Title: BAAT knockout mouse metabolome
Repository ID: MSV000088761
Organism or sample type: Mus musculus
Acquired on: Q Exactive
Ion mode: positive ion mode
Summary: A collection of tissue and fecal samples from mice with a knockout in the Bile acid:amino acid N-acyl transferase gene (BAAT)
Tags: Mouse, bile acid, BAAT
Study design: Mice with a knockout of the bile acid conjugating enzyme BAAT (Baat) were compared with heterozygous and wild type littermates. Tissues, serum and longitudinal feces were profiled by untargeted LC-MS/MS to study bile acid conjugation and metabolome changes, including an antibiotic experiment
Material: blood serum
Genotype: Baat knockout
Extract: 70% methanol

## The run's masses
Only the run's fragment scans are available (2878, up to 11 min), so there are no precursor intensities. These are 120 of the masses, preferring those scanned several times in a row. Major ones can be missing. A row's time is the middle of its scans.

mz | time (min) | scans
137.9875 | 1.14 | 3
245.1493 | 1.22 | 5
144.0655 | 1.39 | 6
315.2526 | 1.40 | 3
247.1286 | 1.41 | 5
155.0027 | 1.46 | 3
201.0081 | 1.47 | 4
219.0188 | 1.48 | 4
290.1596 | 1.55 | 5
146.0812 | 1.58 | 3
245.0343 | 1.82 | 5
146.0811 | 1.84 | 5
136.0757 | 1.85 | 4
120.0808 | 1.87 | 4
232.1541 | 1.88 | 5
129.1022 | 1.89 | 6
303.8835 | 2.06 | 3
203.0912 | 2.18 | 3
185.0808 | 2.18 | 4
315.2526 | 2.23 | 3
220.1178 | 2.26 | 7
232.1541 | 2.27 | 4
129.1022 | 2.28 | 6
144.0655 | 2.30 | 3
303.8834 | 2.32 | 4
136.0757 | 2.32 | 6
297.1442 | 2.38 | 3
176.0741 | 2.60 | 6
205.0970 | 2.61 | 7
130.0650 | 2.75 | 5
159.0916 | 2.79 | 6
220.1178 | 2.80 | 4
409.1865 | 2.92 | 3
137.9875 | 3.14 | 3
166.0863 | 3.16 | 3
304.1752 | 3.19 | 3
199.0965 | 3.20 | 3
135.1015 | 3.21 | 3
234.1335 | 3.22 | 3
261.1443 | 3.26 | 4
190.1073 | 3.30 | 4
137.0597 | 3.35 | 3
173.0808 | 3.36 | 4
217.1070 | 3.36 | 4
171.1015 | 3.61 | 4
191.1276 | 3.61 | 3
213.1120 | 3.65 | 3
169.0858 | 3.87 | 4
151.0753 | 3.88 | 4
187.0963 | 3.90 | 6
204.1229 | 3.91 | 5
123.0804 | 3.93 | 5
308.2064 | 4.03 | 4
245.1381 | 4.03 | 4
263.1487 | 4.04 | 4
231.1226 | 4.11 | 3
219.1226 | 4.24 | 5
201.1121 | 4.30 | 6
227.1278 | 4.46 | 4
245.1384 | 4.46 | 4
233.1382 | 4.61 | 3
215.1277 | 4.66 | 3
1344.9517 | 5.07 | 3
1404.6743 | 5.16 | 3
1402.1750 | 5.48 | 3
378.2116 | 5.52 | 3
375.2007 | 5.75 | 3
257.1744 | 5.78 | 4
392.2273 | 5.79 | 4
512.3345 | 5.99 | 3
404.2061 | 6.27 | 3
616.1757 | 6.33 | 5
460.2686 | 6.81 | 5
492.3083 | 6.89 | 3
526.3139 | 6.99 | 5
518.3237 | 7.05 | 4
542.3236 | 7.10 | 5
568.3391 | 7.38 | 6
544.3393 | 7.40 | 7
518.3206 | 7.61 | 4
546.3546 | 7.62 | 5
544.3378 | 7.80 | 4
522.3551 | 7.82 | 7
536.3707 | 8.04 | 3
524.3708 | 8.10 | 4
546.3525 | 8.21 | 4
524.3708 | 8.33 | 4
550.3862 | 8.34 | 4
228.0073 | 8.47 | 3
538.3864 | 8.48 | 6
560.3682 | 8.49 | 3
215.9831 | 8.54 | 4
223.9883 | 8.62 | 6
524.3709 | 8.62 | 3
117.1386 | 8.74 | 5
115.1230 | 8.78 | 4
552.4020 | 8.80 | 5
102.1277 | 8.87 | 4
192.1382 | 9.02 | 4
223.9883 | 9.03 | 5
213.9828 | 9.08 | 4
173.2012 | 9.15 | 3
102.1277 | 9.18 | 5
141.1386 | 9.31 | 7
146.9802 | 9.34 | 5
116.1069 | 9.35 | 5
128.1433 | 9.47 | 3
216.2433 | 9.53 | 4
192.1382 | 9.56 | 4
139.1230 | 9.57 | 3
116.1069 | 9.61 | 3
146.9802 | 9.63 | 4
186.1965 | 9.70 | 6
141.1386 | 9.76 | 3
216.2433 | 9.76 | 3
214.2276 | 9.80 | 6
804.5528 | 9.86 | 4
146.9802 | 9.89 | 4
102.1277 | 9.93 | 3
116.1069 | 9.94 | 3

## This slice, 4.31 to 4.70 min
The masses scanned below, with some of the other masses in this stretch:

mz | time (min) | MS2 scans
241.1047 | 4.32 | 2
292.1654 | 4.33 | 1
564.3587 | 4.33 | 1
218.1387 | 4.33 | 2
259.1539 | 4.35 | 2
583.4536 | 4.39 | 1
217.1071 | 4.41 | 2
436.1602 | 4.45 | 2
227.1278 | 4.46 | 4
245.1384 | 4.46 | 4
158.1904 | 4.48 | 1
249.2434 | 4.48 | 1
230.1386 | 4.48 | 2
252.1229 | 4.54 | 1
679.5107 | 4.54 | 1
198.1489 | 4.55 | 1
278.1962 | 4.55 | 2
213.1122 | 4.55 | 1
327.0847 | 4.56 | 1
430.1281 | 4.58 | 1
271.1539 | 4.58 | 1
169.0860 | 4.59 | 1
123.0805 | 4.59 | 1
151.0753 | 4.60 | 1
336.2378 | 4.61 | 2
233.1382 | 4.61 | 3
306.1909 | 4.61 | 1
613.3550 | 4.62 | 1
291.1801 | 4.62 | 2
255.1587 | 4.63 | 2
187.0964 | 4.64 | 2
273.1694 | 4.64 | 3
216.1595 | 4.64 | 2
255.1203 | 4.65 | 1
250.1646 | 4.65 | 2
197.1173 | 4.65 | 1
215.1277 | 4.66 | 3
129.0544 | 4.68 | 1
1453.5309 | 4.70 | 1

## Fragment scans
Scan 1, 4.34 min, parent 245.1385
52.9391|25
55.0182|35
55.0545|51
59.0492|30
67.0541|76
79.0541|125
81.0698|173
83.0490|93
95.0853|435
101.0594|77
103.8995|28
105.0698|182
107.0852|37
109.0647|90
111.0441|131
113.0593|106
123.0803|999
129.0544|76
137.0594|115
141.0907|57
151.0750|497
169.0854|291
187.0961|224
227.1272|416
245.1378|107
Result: Likely formula C12H20O5 ([M+H]+, ion C12H21O5+).
Assigned peaks:
55.0545 C4H7+
67.0541 C5H7+
79.0541 C6H7+
81.0698 C6H9+
83.0490 C5H7O+
95.0853 C7H11+
101.0594 C5H9O2+
105.0698 C8H9+
109.0647 C7H9O+
111.0441 C6H7O2+
113.0593 C6H9O2+
123.0803 C8H11O+
129.0544 C6H9O3+
141.0907 C8H13O2+
151.0750 C9H11O2+
169.0854 C9H13O3+
187.0961 C9H15O4+
227.1272 C12H19O4+
245.1378 precursor

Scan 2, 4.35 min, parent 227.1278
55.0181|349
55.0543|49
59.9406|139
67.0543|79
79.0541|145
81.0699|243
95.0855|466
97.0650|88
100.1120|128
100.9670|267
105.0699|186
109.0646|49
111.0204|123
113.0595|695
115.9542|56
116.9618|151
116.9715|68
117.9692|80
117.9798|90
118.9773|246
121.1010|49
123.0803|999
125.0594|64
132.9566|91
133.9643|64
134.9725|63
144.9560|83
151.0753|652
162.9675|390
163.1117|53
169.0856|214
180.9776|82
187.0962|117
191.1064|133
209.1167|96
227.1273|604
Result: Appears at about the same time as scan 1, and together they fit one molecule, C12H20O5, as [M+H]+ there and [M+H-H2O]+ here. So this ion is probably C12H19O4+.
Assigned peaks:
55.0181 C3H3O+
55.0543 C4H7+
67.0543 C5H7+
79.0541 C6H7+
81.0699 C6H9+
95.0855 C7H11+
97.0650 C6H9O+
105.0699 C8H9+
109.0646 C7H9O+
113.0595 C6H9O2+
121.1010 C9H13+
123.0803 C8H11O+
125.0594 C7H9O2+
151.0753 C9H11O2+
163.1117 C11H15O+
169.0856 C9H13O3+
187.0962 C9H15O4+
191.1064 C12H15O2+
209.1167 C12H17O3+
227.1273 precursor

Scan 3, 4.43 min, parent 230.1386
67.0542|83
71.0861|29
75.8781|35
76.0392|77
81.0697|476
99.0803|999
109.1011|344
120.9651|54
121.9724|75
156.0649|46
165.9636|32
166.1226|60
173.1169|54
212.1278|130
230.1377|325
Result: Composition C11H20NO4+; not identified further. Class: Carboxylic acids and derivatives.
Assigned peaks:
67.0542 C5H7+
76.0392 C2H6NO2+
81.0697 C6H9+
99.0803 C6H11O+
109.1011 C8H13+
156.0649 C7H10NO3+
166.1226 C10H16NO+
173.1169 C9H17O3+
212.1278 C11H18NO3+
230.1377 precursor

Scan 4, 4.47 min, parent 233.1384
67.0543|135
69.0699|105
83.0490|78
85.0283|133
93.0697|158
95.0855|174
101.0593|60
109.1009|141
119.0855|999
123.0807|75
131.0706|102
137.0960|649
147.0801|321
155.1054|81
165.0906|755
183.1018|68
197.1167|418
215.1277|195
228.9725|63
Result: Level 3: related to the [M+H]+ ion of Hydroxysebacic acid, O=C(O)CCCCCCC(O)CC(=O)O, with +CH2 (+14.0157 Da). 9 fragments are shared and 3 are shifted. Ion C11H21O5+, neutral C11H20O5. Most simply one more CH2 (methylated form or homolog), position undetermined. The formula is firmer than the structure.
Assigned peaks:
67.0543 C5H7+
83.0490 C5H7O+
93.0697 C7H9+
95.0855 C7H11+
109.1009 C8H13+
119.0855 C9H11+
123.0807 C8H11O+
137.0960 C9H13O+
147.0801 C10H11O+
165.0906 C10H13O2+
183.1018 C10H15O3+
197.1167 C11H17O3+
215.1277 C11H19O4+

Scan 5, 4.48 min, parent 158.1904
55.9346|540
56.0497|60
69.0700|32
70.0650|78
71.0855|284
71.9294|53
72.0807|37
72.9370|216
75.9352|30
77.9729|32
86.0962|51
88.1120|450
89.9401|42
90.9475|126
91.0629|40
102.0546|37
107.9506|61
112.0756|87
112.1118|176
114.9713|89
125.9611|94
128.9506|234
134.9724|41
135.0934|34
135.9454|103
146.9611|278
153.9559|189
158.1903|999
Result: Ion formula probably C10H24N+. Some main peaks are unassigned, so the spectrum may be mixed.

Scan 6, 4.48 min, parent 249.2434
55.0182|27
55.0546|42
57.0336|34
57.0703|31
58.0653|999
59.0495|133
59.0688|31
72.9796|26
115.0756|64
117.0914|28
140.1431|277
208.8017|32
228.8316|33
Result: No annotation.

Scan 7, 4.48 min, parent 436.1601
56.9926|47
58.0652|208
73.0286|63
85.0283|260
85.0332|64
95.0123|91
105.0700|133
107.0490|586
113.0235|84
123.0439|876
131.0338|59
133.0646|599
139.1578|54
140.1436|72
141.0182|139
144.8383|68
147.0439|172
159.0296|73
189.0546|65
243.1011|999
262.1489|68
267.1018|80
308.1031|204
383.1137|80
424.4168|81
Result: Composition C21H26NO9+; not identified further. Class: Isoflavonoids.
Assigned peaks:
73.0286 C3H5O2+
85.0283 C4H5O2+
95.0123 C5H3O2+
105.0700 C8H9+
107.0490 C7H7O+
113.0235 C5H5O3+
123.0439 C7H7O2+
131.0338 C5H7O4+
133.0646 C9H9O+
141.0182 C6H5O4+
147.0439 C9H7O2+
159.0296 C6H7O5+
189.0546 C11H9O3+
243.1011 C15H15O3+
267.1018 C17H15O3+
308.1031 C19H16O4+•

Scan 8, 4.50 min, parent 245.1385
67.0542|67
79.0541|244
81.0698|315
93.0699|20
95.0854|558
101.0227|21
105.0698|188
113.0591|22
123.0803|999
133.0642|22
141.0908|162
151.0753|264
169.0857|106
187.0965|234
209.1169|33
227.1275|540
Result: Likely formula C12H20O5 ([M+H]+, ion C12H21O5+).
Assigned peaks:
67.0542 C5H7+
79.0541 C6H7+
81.0698 C6H9+
95.0854 C7H11+
105.0698 C8H9+
123.0803 C8H11O+
141.0908 C8H13O2+
151.0753 C9H11O2+
169.0857 C9H13O3+
187.0965 C9H15O4+
227.1275 C12H19O4+

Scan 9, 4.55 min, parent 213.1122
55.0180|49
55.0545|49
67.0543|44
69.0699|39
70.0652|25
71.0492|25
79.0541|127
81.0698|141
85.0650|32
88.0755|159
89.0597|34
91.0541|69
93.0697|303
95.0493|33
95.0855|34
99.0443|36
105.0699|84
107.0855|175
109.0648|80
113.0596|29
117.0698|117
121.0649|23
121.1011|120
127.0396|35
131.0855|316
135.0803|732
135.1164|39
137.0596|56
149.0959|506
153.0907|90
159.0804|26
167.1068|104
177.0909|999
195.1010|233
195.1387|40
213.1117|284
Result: Composition C11H17O4+; not identified further.
Assigned peaks:
55.0180 C3H3O+
55.0545 C4H7+
67.0543 C5H7+
79.0541 C6H7+
81.0698 C6H9+
91.0541 C7H7+
93.0697 C7H9+
105.0699 C8H9+
107.0855 C8H11+
109.0648 C7H9O+
117.0698 C9H9+
121.1011 C9H13+
131.0855 C10H11+
135.0803 C9H11O+
137.0596 C8H9O2+
149.0959 C10H13O+
153.0907 C9H13O2+
167.1068 C10H15O2+
177.0909 C11H13O2+
195.1010 C11H15O3+
213.1117 precursor

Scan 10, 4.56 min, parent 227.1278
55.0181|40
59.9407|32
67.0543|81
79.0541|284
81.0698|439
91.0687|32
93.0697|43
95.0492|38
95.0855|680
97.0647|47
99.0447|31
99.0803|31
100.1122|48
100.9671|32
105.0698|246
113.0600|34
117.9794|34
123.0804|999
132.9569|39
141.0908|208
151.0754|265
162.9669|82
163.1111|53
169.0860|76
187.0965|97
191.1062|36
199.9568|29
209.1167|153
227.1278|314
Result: This mass peaks at the same time as that of scan 1, and the two masses fit one molecule, C12H20O5, as [M+H]+ there and [M+H-H2O]+ here. The ion is then C12H19O4+.
Assigned peaks:
55.0181 C3H3O+
67.0543 C5H7+
79.0541 C6H7+
81.0698 C6H9+
93.0697 C7H9+
95.0855 C7H11+
97.0647 C6H9O+
105.0698 C8H9+
123.0804 C8H11O+
141.0908 C8H13O2+
151.0754 C9H11O2+
163.1111 C11H15O+
169.0860 C9H13O3+
187.0965 C9H15O4+
209.1167 C12H17O3+
227.1278 precursor

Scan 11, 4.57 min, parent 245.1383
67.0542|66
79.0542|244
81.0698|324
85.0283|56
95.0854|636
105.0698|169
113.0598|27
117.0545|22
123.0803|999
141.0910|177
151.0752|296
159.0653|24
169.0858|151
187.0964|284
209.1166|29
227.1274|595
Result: Likely formula C12H20O5 ([M+H]+, ion C12H21O5+).
Assigned peaks:
67.0542 C5H7+
79.0542 C6H7+
81.0698 C6H9+
85.0283 C4H5O2+
95.0854 C7H11+
105.0698 C8H9+
123.0803 C8H11O+
141.0910 C8H13O2+
151.0752 C9H11O2+
169.0858 C9H13O3+
187.0964 C9H15O4+
227.1274 C12H19O4+

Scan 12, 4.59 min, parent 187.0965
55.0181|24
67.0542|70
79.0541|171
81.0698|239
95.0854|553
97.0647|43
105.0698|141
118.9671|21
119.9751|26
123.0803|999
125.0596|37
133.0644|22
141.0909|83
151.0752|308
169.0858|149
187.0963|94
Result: Composition C9H15O4+; not identified further.
Assigned peaks:
67.0542 C5H7+
79.0541 C6H7+
81.0698 C6H9+
95.0854 C7H11+
97.0647 C6H9O+
105.0698 C8H9+
123.0803 C8H11O+
141.0909 C8H13O2+
151.0752 C9H11O2+
169.0858 C9H13O3+
187.0963 precursor

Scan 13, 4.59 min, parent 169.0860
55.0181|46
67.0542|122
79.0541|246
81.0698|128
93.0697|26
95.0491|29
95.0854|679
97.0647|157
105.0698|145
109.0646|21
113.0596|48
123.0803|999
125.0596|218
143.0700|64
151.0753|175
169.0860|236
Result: Composition C9H13O3+; not identified further.
Assigned peaks:
55.0181 C3H3O+
67.0542 C5H7+
79.0541 C6H7+
81.0698 C6H9+
95.0854 C7H11+
97.0647 C6H9O+
105.0698 C8H9+
113.0596 C6H9O2+
123.0803 C8H11O+
125.0596 C7H9O2+
143.0700 C7H11O3+
151.0753 C9H11O2+
169.0860 precursor

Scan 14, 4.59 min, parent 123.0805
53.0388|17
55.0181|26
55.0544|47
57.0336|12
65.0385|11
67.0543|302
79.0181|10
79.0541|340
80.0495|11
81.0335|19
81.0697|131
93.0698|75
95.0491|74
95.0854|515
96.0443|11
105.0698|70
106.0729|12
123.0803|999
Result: Composition C8H11O+; not identified further.
Assigned peaks:
55.0181 C3H3O+
55.0544 C4H7+
67.0543 C5H7+
79.0541 C6H7+
81.0697 C6H9+
93.0698 C7H9+
95.0491 C6H7O+
95.0854 C7H11+
105.0698 C8H9+
123.0803 precursor

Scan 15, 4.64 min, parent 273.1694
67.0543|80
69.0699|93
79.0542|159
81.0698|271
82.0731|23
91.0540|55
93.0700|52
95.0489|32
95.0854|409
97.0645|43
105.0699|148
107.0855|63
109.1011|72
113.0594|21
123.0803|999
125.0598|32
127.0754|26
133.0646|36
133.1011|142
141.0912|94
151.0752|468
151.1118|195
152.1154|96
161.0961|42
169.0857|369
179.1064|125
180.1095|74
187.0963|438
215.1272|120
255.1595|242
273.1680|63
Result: Composition C14H25O5+; not identified further.
Assigned peaks:
67.0543 C5H7+
69.0699 C5H9+
79.0542 C6H7+
81.0698 C6H9+
91.0540 C7H7+
93.0700 C7H9+
95.0854 C7H11+
97.0645 C6H9O+
105.0699 C8H9+
107.0855 C8H11+
109.1011 C8H13+
123.0803 C8H11O+
133.1011 C10H13+
141.0912 C8H13O2+
151.1118 C10H15O+
161.0961 C11H13O+
169.0857 C9H13O3+
179.1064 C11H15O2+
187.0963 C9H15O4+
215.1272 C11H19O4+
255.1595 C14H23O4+
273.1680 precursor

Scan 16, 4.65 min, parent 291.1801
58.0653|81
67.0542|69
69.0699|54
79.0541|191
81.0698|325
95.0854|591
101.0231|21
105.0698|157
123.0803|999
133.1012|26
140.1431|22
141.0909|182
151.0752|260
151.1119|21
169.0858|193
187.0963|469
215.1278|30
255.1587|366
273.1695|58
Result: Likely formula C14H26O6 ([M+H]+, ion C14H27O6+).
Assigned peaks:
67.0542 C5H7+
69.0699 C5H9+
79.0541 C6H7+
81.0698 C6H9+
95.0854 C7H11+
105.0698 C8H9+
123.0803 C8H11O+
141.0909 C8H13O2+
151.0752 C9H11O2+
187.0963 C9H15O4+
255.1587 C14H23O4+
273.1695 C14H25O5+

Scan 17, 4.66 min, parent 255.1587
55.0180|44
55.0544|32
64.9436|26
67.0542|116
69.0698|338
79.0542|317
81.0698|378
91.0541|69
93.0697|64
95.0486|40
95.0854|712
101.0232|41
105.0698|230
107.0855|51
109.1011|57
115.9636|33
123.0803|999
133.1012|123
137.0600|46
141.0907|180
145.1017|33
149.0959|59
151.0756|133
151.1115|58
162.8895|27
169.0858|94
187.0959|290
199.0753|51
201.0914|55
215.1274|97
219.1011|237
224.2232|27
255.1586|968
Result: Elutes with scan 16, and together they fit one molecule, C14H26O6, as [M+H]+ there and [M+H-2H2O]+ here. That would make the ion C14H23O4+.
Assigned peaks:
55.0180 C3H3O+
67.0542 C5H7+
69.0698 C5H9+
79.0542 C6H7+
81.0698 C6H9+
91.0541 C7H7+
93.0697 C7H9+
95.0486 C6H7O+
95.0854 C7H11+
101.0232 C4H5O3+
105.0698 C8H9+
107.0855 C8H11+
109.1011 C8H13+
123.0803 C8H11O+
133.1012 C10H13+
137.0600 C8H9O2+
141.0907 C8H13O2+
149.0959 C10H13O+
151.0756 C9H11O2+
151.1115 C10H15O+
169.0858 C9H13O3+
187.0959 C9H15O4+
215.1274 C11H19O4+
255.1586 precursor

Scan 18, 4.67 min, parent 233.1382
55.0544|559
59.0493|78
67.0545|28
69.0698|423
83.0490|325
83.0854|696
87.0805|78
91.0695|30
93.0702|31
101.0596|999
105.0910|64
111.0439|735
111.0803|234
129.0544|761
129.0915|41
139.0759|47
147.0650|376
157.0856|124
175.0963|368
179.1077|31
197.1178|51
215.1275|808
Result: Likely formula C11H20O5 ([M+H]+, ion C11H21O5+). Class: Hydroxy acids and derivatives.
Assigned peaks:
55.0544 C4H7+
59.0493 C3H7O+
69.0698 C5H9+
83.0490 C5H7O+
83.0854 C6H11+
87.0805 C5H11O+
101.0596 C5H9O2+
105.0910 C5H13O2+
111.0439 C6H7O2+
111.0803 C7H11O+
129.0544 C6H9O3+
129.0915 C7H13O2+
139.0759 C8H11O2+
147.0650 C6H11O4+
157.0856 C8H13O3+
175.0963 C8H15O4+
197.1178 C11H17O3+
215.1275 C11H19O4+
Chance of each structure for C11H20O5 [M+H]+:
neopentyl glycol adipate, CC(C)(CO)COC(=O)CCCCC(=O)O, p=0.50
6-(3-hydroxypentoxy)-6-oxohexanoic acid, CCC(O)CCOC(=O)CCCCC(=O)O, p=0.04
other, p=0.46

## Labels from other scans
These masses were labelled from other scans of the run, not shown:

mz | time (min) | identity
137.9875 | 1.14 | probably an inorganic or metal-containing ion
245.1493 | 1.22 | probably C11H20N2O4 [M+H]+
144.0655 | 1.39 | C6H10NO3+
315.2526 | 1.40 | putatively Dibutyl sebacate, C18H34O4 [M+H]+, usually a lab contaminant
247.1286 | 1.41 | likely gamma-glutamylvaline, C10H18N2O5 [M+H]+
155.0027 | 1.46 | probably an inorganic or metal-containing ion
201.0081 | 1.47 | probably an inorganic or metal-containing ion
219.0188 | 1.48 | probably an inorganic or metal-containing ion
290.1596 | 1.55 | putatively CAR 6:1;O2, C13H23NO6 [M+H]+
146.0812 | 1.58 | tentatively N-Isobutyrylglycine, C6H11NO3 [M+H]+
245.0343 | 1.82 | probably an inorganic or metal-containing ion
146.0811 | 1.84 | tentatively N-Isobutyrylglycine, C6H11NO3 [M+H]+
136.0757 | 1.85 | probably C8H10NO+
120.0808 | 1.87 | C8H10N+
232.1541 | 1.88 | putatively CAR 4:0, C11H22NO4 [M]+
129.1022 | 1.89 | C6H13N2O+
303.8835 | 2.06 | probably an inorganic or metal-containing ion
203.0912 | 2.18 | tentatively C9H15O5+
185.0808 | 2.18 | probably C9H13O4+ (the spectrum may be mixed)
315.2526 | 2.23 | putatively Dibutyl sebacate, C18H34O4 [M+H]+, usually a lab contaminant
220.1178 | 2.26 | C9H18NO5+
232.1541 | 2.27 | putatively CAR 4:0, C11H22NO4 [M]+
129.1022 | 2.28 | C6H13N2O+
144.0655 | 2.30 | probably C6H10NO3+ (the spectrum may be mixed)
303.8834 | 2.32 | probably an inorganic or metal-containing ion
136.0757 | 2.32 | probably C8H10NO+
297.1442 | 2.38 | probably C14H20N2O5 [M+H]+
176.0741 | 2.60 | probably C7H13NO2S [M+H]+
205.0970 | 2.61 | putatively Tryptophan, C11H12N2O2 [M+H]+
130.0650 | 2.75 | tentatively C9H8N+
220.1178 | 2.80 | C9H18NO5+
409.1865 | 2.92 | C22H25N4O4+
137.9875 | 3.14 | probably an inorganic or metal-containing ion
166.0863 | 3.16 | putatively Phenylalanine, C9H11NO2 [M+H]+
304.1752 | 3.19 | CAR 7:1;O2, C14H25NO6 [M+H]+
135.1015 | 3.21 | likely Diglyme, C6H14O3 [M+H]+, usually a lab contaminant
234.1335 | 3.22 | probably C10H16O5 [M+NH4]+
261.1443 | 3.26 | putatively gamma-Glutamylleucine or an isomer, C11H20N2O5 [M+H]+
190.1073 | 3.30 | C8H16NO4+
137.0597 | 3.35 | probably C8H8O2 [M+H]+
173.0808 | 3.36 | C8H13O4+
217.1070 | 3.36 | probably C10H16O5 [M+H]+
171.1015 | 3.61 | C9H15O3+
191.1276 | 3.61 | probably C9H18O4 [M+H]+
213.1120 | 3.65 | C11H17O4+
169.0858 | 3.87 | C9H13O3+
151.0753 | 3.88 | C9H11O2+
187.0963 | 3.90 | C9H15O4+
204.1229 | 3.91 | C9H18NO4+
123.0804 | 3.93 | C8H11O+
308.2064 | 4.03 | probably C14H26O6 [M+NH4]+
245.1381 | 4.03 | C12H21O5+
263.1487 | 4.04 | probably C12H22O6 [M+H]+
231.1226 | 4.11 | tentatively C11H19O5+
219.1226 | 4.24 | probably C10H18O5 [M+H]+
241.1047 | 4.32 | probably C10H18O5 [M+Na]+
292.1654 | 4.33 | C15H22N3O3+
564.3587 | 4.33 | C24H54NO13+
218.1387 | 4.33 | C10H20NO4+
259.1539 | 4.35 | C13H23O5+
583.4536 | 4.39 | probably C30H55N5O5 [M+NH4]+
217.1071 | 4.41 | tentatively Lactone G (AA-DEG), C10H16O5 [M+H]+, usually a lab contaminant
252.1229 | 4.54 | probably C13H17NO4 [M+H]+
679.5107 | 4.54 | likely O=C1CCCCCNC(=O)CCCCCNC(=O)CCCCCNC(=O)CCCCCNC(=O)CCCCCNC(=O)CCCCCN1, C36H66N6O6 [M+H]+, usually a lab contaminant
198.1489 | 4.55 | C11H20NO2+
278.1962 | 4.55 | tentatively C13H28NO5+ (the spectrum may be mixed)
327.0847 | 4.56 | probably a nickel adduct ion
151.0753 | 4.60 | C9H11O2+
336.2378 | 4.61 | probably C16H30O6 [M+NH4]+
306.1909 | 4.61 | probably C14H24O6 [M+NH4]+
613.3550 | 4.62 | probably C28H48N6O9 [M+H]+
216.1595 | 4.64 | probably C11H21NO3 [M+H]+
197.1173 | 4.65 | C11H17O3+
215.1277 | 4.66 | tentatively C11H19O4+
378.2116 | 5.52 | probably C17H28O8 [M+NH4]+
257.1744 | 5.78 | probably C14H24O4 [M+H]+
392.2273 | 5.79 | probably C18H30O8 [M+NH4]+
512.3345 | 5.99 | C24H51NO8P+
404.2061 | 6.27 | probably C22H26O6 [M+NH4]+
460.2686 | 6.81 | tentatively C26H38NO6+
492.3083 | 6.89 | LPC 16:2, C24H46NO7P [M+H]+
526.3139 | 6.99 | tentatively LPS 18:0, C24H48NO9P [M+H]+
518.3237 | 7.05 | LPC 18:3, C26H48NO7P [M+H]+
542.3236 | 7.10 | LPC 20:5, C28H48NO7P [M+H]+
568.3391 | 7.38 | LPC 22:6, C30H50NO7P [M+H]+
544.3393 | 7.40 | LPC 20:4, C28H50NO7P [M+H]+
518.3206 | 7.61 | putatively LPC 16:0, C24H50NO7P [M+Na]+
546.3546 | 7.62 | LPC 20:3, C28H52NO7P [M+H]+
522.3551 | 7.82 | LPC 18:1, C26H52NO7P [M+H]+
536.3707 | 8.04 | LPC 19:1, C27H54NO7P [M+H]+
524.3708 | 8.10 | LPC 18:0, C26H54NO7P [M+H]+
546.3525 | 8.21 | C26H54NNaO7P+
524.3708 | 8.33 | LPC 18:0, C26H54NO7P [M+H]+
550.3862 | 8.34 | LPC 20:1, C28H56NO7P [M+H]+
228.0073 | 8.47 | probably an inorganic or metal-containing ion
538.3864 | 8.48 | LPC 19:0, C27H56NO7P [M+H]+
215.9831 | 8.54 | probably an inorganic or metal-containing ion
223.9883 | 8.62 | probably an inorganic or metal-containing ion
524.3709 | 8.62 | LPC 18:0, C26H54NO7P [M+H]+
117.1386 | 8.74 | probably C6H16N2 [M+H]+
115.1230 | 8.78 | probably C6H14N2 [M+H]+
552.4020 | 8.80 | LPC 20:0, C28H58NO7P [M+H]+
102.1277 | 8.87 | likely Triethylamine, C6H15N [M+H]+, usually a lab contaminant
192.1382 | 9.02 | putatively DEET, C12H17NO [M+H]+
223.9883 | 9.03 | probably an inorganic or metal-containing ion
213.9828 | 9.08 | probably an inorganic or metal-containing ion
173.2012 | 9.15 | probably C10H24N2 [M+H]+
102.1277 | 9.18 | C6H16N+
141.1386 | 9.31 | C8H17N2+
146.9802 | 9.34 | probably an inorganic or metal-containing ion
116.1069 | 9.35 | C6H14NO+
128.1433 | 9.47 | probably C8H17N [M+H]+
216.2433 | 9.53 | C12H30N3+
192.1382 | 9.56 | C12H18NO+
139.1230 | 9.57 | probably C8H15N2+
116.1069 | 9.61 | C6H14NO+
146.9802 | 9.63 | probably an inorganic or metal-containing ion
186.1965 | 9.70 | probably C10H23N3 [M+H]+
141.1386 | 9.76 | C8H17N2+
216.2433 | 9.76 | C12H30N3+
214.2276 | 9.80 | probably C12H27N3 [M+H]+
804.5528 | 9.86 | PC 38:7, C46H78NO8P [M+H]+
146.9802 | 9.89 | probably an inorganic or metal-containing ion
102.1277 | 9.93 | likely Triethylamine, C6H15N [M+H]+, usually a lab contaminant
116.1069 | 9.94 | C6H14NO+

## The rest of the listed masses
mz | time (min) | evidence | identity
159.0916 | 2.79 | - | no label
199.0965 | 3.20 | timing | probably [M+H-H2O]+ of the molecule that gives 234.1335 (C10H16O5)
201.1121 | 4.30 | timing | probably [M+H-H2O]+ of the molecule that gives 241.1047 (C10H18O5)
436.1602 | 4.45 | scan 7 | C21H26NO9+
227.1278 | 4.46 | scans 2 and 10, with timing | probably [M+H-H2O]+ of the molecule that gives 245.1384 (C12H20O5)
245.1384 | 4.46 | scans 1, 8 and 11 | probably C12H20O5 [M+H]+
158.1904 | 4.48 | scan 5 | tentatively C10H24N+ (the spectrum may be mixed)
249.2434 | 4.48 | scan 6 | no label
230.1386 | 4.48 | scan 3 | C11H20NO4+
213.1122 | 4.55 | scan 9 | C11H17O4+
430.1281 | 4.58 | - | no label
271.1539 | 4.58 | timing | probably [M+H-H2O]+ of the molecule that gives 306.1909 (C14H24O6)
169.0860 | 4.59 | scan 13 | C9H13O3+
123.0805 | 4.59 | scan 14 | C8H11O+
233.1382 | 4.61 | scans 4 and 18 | probably C11H20O5 [M+H]+
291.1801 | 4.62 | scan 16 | probably C14H26O6 [M+H]+
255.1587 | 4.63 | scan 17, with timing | probably [M+H-2H2O]+ of the molecule that gives 291.1801 (C14H26O6)
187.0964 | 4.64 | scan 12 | C9H15O4+
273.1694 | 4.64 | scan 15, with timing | probably [M+H-H2O]+ of the molecule that gives 291.1801 (C14H26O6)
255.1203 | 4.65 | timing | probably [M+Na]+ of the molecule that gives 233.1382 (C11H20O5)
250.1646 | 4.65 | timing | probably [M+NH4]+ of the molecule that gives 233.1382 (C11H20O5)
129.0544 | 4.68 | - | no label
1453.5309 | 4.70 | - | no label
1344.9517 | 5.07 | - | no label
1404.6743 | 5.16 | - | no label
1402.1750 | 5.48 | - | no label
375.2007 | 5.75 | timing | probably [M+H]+ of the molecule that gives 392.2273 (C18H30O8)
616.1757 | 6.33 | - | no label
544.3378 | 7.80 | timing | probably [M+Na]+ of the molecule that gives 522.3551 (LPC 18:1)
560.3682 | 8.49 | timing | probably [M+Na]+ of the molecule that gives 538.3864 (LPC 19:0)

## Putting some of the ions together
- At 3.22 min, 2 masses probably come from one molecule, C10H16O5: 234.1335 [M+NH4]+ and 199.0965 [M+H-H2O]+.
- At 4.32 min, 2 masses probably come from one molecule, C10H18O5: 241.1047 [M+Na]+ and 201.1121 [M+H-H2O]+.
- At 4.46 min, 2 masses probably come from one molecule, C12H20O5: 245.1384 [M+H]+ and 227.1278 [M+H-H2O]+.
- At 4.61 min, 3 masses probably come from one molecule, C11H20O5: 233.1382 [M+H]+, 255.1203 [M+Na]+ and 250.1646 [M+NH4]+.
- At 4.61 min, 2 masses probably come from one molecule, C14H24O6: 306.1909 [M+NH4]+ and 271.1539 [M+H-H2O]+.
- At 4.62 min, 3 masses probably come from one molecule, C14H26O6: 291.1801 [M+H]+, 273.1694 [M+H-H2O]+ and 255.1587 [M+H-2H2O]+.
- At 5.79 min, 2 masses probably come from one molecule, C18H30O8: 392.2273 [M+NH4]+ and 375.2007 [M+H]+.
- At 7.82 min, 2 masses probably come from one molecule, LPC 18:1 (C26H52NO7P): 522.3551 [M+H]+ and 544.3378 [M+Na]+.
- At 8.48 min, 2 masses probably come from one molecule, LPC 19:0 (C27H56NO7P): 538.3864 [M+H]+ and 560.3682 [M+Na]+.